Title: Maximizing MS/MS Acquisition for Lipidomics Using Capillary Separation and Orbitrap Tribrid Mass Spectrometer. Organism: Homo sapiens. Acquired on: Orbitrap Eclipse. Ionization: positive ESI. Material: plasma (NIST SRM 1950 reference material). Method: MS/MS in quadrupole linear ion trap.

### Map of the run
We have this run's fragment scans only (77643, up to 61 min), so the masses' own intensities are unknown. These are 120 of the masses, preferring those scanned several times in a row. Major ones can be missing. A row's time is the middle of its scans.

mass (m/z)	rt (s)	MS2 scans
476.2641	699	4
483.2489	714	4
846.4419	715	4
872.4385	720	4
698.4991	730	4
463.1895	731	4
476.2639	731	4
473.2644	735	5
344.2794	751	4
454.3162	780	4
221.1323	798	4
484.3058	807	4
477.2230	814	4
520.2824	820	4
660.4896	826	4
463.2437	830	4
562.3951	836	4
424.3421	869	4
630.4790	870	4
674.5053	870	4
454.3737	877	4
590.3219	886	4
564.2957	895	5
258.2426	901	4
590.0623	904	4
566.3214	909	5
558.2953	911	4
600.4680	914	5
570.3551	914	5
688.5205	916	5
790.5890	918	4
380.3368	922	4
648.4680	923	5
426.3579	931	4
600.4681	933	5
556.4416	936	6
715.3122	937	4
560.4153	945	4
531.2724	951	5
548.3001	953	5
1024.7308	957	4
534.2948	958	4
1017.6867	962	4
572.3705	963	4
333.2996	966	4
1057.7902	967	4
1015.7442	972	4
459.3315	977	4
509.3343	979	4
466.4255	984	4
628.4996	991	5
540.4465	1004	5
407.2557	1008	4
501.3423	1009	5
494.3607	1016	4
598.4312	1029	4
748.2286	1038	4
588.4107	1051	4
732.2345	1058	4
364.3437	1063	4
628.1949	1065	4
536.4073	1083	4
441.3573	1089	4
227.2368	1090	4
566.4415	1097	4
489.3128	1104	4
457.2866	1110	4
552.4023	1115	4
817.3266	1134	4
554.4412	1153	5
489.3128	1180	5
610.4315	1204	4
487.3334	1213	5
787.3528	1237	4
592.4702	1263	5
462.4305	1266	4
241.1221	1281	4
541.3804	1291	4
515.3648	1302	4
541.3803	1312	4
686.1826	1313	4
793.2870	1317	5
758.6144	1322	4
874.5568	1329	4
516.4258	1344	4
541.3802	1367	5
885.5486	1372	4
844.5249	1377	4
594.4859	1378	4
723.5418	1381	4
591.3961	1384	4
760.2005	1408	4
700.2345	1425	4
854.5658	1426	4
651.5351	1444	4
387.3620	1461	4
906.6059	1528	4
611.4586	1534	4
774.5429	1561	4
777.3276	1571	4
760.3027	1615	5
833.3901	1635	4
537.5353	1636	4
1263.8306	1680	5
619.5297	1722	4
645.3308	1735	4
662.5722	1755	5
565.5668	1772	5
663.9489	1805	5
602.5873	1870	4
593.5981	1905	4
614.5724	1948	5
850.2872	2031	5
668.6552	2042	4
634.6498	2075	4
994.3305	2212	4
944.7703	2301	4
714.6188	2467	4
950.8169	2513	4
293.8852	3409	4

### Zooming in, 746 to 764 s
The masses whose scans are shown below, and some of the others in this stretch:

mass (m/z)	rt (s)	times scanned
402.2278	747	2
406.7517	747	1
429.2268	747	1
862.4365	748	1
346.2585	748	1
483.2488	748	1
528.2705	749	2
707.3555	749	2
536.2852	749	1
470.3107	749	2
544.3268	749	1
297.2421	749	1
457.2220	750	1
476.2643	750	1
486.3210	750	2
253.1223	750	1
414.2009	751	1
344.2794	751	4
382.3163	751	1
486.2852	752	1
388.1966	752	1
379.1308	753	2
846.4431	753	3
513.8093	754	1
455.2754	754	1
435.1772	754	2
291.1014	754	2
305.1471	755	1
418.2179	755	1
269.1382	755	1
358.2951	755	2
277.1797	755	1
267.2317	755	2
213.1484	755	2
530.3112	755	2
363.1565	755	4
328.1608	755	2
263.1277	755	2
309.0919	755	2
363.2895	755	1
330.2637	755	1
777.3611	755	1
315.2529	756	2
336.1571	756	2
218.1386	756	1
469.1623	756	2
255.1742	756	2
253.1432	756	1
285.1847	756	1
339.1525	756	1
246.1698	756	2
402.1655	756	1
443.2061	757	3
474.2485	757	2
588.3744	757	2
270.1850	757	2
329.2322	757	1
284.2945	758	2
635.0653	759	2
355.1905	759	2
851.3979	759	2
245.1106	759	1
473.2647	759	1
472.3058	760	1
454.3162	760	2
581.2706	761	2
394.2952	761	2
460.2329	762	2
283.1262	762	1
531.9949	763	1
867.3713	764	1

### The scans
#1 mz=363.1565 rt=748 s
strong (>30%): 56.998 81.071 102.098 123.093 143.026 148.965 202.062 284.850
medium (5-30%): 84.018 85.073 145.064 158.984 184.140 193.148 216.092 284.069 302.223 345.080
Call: Best ion formula, uncertain: C21H24NaO4+. Another ion of the same compound would help confirm this.

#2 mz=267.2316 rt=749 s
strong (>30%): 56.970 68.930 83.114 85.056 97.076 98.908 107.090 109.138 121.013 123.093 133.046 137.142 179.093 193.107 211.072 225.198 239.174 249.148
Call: No confident formula. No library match.

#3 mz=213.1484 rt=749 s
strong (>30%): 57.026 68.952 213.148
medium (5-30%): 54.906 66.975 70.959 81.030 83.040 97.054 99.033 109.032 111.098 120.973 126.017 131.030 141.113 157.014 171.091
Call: No confident formula. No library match.

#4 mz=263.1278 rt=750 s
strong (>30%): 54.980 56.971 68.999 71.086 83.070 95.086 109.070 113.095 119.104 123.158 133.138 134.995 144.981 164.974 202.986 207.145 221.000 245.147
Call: Peaks explained: 113.095 C7H13O+, 95.086 C7H11+, 71.086 C5H11+. Best ion formula, uncertain: C15H19O4+. Some main peaks are unassigned, so the spectrum may be mixed.

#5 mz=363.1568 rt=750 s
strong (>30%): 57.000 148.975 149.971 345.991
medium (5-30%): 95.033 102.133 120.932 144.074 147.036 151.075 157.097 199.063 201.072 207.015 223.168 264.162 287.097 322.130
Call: Best ion formula, uncertain: C21H24NaO4+. Another ion of the same compound would help confirm this. Some main peaks are unassigned, so the spectrum may be mixed.

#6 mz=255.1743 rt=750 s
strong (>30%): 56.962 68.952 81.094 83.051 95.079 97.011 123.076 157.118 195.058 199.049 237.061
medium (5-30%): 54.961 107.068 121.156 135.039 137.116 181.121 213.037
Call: No confident formula. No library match.

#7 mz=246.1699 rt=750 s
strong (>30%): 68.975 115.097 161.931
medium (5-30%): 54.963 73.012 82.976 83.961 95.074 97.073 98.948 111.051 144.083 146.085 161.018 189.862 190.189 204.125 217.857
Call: Best ion formula, uncertain: C12H24NO4+.

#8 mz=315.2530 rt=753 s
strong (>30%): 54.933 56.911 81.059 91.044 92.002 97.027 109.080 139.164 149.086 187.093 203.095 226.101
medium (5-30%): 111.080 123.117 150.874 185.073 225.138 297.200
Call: Assigned product ions: 123.117 C9H15+, 111.080 C7H11O+. Best ion formula, uncertain: C18H35O4+. Some main peaks are unassigned, so the spectrum may be mixed.

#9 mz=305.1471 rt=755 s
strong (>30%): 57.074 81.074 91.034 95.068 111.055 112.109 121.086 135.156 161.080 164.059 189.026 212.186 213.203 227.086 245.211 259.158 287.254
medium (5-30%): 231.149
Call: Best ion formula, uncertain: C14H22N2NaO4+. Another ion of the same compound would help confirm this.

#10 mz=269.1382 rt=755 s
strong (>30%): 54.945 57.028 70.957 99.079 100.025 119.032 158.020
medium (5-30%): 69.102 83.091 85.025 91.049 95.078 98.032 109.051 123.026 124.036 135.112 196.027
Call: No confident formula. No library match.

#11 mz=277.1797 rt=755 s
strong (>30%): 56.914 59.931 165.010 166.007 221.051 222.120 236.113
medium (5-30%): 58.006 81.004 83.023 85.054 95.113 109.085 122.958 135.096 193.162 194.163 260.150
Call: Best ion formula, uncertain: C17H25O3+. Another ion of the same compound would help confirm this. Some main peaks are unassigned, so the spectrum may be mixed.

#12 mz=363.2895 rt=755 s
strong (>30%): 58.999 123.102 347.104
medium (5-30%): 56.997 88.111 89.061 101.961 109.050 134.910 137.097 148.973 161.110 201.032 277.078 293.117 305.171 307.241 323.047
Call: No confident formula. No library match.

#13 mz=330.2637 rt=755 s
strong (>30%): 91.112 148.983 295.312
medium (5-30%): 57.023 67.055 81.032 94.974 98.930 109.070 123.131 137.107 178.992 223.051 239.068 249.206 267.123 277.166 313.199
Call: Assigned product ions: 249.206 C13H29O4+, 67.055 C5H7+. Best ion formula, uncertain: C18H36NO4+. Some main peaks are unassigned, so the spectrum may be mixed.

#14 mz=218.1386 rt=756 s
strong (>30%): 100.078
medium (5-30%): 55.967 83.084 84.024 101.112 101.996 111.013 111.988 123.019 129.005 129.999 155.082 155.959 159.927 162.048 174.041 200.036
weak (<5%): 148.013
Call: Best ion formula, uncertain: C10H20NO4+. Some main peaks are unassigned, so the spectrum may be mixed.

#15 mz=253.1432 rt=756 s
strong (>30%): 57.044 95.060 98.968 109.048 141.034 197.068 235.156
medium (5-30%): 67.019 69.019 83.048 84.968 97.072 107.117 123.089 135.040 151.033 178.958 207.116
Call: No confident formula. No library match.

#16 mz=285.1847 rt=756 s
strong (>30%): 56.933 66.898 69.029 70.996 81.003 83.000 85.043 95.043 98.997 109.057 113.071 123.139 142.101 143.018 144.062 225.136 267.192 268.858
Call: No confident formula. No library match.

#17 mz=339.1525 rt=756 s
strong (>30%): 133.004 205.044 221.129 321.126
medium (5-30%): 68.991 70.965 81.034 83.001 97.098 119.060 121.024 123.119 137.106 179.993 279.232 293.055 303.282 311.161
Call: No confident formula. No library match.

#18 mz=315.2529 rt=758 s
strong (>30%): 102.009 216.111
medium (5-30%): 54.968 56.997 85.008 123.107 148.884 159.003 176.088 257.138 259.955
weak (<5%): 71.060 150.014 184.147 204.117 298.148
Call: Best ion formula, uncertain: C18H35O4+. Some main peaks are unassigned, so the spectrum may be mixed.

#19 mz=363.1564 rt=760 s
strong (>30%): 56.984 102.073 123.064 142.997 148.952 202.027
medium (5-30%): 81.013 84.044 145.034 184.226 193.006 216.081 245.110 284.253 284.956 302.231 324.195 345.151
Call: Best ion formula, uncertain: C21H24NaO4+. Another ion of the same compound would help confirm this. Some main peaks are unassigned, so the spectrum may be mixed.

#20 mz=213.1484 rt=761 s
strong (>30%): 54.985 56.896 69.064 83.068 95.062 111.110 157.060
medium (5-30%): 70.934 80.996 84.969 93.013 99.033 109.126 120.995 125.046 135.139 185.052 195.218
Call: No confident formula. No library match.

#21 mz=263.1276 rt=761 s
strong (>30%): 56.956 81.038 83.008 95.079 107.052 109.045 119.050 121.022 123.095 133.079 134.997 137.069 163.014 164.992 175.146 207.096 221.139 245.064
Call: Best ion formula, uncertain: C15H19O4+. A better scan would help confirm this. Some main peaks are unassigned, so the spectrum may be mixed.

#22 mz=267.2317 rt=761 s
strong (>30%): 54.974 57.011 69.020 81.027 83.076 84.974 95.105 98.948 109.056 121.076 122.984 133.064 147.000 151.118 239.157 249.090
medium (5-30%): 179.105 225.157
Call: No confident formula. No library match.

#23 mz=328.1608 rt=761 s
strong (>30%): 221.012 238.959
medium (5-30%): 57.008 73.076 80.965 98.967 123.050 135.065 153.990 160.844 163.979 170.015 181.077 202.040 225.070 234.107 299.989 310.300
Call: No confident formula. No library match.

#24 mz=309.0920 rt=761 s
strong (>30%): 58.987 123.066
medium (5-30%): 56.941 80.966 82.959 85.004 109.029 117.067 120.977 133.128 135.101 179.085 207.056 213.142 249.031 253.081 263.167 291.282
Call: No confident formula. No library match.

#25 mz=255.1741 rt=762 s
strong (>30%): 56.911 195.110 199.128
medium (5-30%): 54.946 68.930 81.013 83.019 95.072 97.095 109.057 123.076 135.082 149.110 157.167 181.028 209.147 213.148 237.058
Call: No confident formula. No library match.

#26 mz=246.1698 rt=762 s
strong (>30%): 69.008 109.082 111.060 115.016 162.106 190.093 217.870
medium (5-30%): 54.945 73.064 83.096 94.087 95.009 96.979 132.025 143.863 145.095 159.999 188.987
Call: Best ion formula, uncertain: C12H24NO4+. Some main peaks are unassigned, so the spectrum may be mixed.

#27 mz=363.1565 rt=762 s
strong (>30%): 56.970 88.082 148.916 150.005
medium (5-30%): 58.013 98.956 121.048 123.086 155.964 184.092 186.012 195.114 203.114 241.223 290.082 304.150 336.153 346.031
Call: Best ion formula, uncertain: C21H24NaO4+. Another ion of the same compound would help confirm this. Some main peaks are unassigned, so the spectrum may be mixed.

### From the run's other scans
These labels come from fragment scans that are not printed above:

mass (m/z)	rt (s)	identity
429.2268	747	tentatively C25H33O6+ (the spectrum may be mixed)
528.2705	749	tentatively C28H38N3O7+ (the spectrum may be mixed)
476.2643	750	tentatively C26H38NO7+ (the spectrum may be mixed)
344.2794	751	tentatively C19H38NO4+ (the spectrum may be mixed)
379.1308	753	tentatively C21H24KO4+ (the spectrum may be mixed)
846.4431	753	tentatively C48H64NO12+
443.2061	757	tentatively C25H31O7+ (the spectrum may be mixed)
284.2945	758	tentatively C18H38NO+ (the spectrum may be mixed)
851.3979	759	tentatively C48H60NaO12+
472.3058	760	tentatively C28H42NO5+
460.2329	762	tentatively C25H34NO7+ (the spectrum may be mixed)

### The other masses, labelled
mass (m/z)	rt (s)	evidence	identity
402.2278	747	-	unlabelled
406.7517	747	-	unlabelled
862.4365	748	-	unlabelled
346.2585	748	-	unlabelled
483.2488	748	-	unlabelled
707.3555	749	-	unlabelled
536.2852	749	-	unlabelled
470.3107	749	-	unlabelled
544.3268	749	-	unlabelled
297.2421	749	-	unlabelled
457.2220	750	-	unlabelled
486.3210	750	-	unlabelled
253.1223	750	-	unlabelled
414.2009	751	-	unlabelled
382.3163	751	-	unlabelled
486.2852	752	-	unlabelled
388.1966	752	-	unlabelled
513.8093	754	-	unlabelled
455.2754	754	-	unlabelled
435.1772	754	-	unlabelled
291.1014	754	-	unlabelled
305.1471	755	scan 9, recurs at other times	tentatively C14H22N2NaO4+ (perhaps background, or a peak's tail)
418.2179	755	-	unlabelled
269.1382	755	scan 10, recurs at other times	unlabelled (perhaps background, or a peak's tail)
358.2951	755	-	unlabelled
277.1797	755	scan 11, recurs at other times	tentatively C17H25O3+ (the spectrum may be mixed) (perhaps background, or a peak's tail)
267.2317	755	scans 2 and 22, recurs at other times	unlabelled (perhaps background, or a peak's tail)
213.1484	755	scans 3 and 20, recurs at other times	unlabelled (perhaps background, or a peak's tail)
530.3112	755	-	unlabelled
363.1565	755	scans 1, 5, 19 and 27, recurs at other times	tentatively C21H24NaO4+ (perhaps background, or a peak's tail)
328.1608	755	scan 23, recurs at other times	unlabelled (perhaps background, or a peak's tail)
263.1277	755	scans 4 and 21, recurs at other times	tentatively C15H19O4+ (the spectrum may be mixed) (perhaps background, or a peak's tail)
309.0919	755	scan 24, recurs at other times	unlabelled (perhaps background, or a peak's tail)
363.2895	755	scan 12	unlabelled
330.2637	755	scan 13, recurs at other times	tentatively C18H36NO4+ (the spectrum may be mixed) (perhaps background, or a peak's tail)
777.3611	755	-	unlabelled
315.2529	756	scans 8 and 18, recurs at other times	tentatively C18H35O4+ (the spectrum may be mixed) (perhaps background, or a peak's tail)
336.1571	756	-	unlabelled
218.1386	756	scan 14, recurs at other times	tentatively C10H20NO4+ (the spectrum may be mixed) (perhaps background, or a peak's tail)
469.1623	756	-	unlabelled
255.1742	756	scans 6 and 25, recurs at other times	unlabelled (perhaps background, or a peak's tail)
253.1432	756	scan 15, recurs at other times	unlabelled (perhaps background, or a peak's tail)
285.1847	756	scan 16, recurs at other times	unlabelled (perhaps background, or a peak's tail)
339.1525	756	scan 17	unlabelled
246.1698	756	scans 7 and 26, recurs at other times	tentatively C12H24NO4+ (perhaps background, or a peak's tail)
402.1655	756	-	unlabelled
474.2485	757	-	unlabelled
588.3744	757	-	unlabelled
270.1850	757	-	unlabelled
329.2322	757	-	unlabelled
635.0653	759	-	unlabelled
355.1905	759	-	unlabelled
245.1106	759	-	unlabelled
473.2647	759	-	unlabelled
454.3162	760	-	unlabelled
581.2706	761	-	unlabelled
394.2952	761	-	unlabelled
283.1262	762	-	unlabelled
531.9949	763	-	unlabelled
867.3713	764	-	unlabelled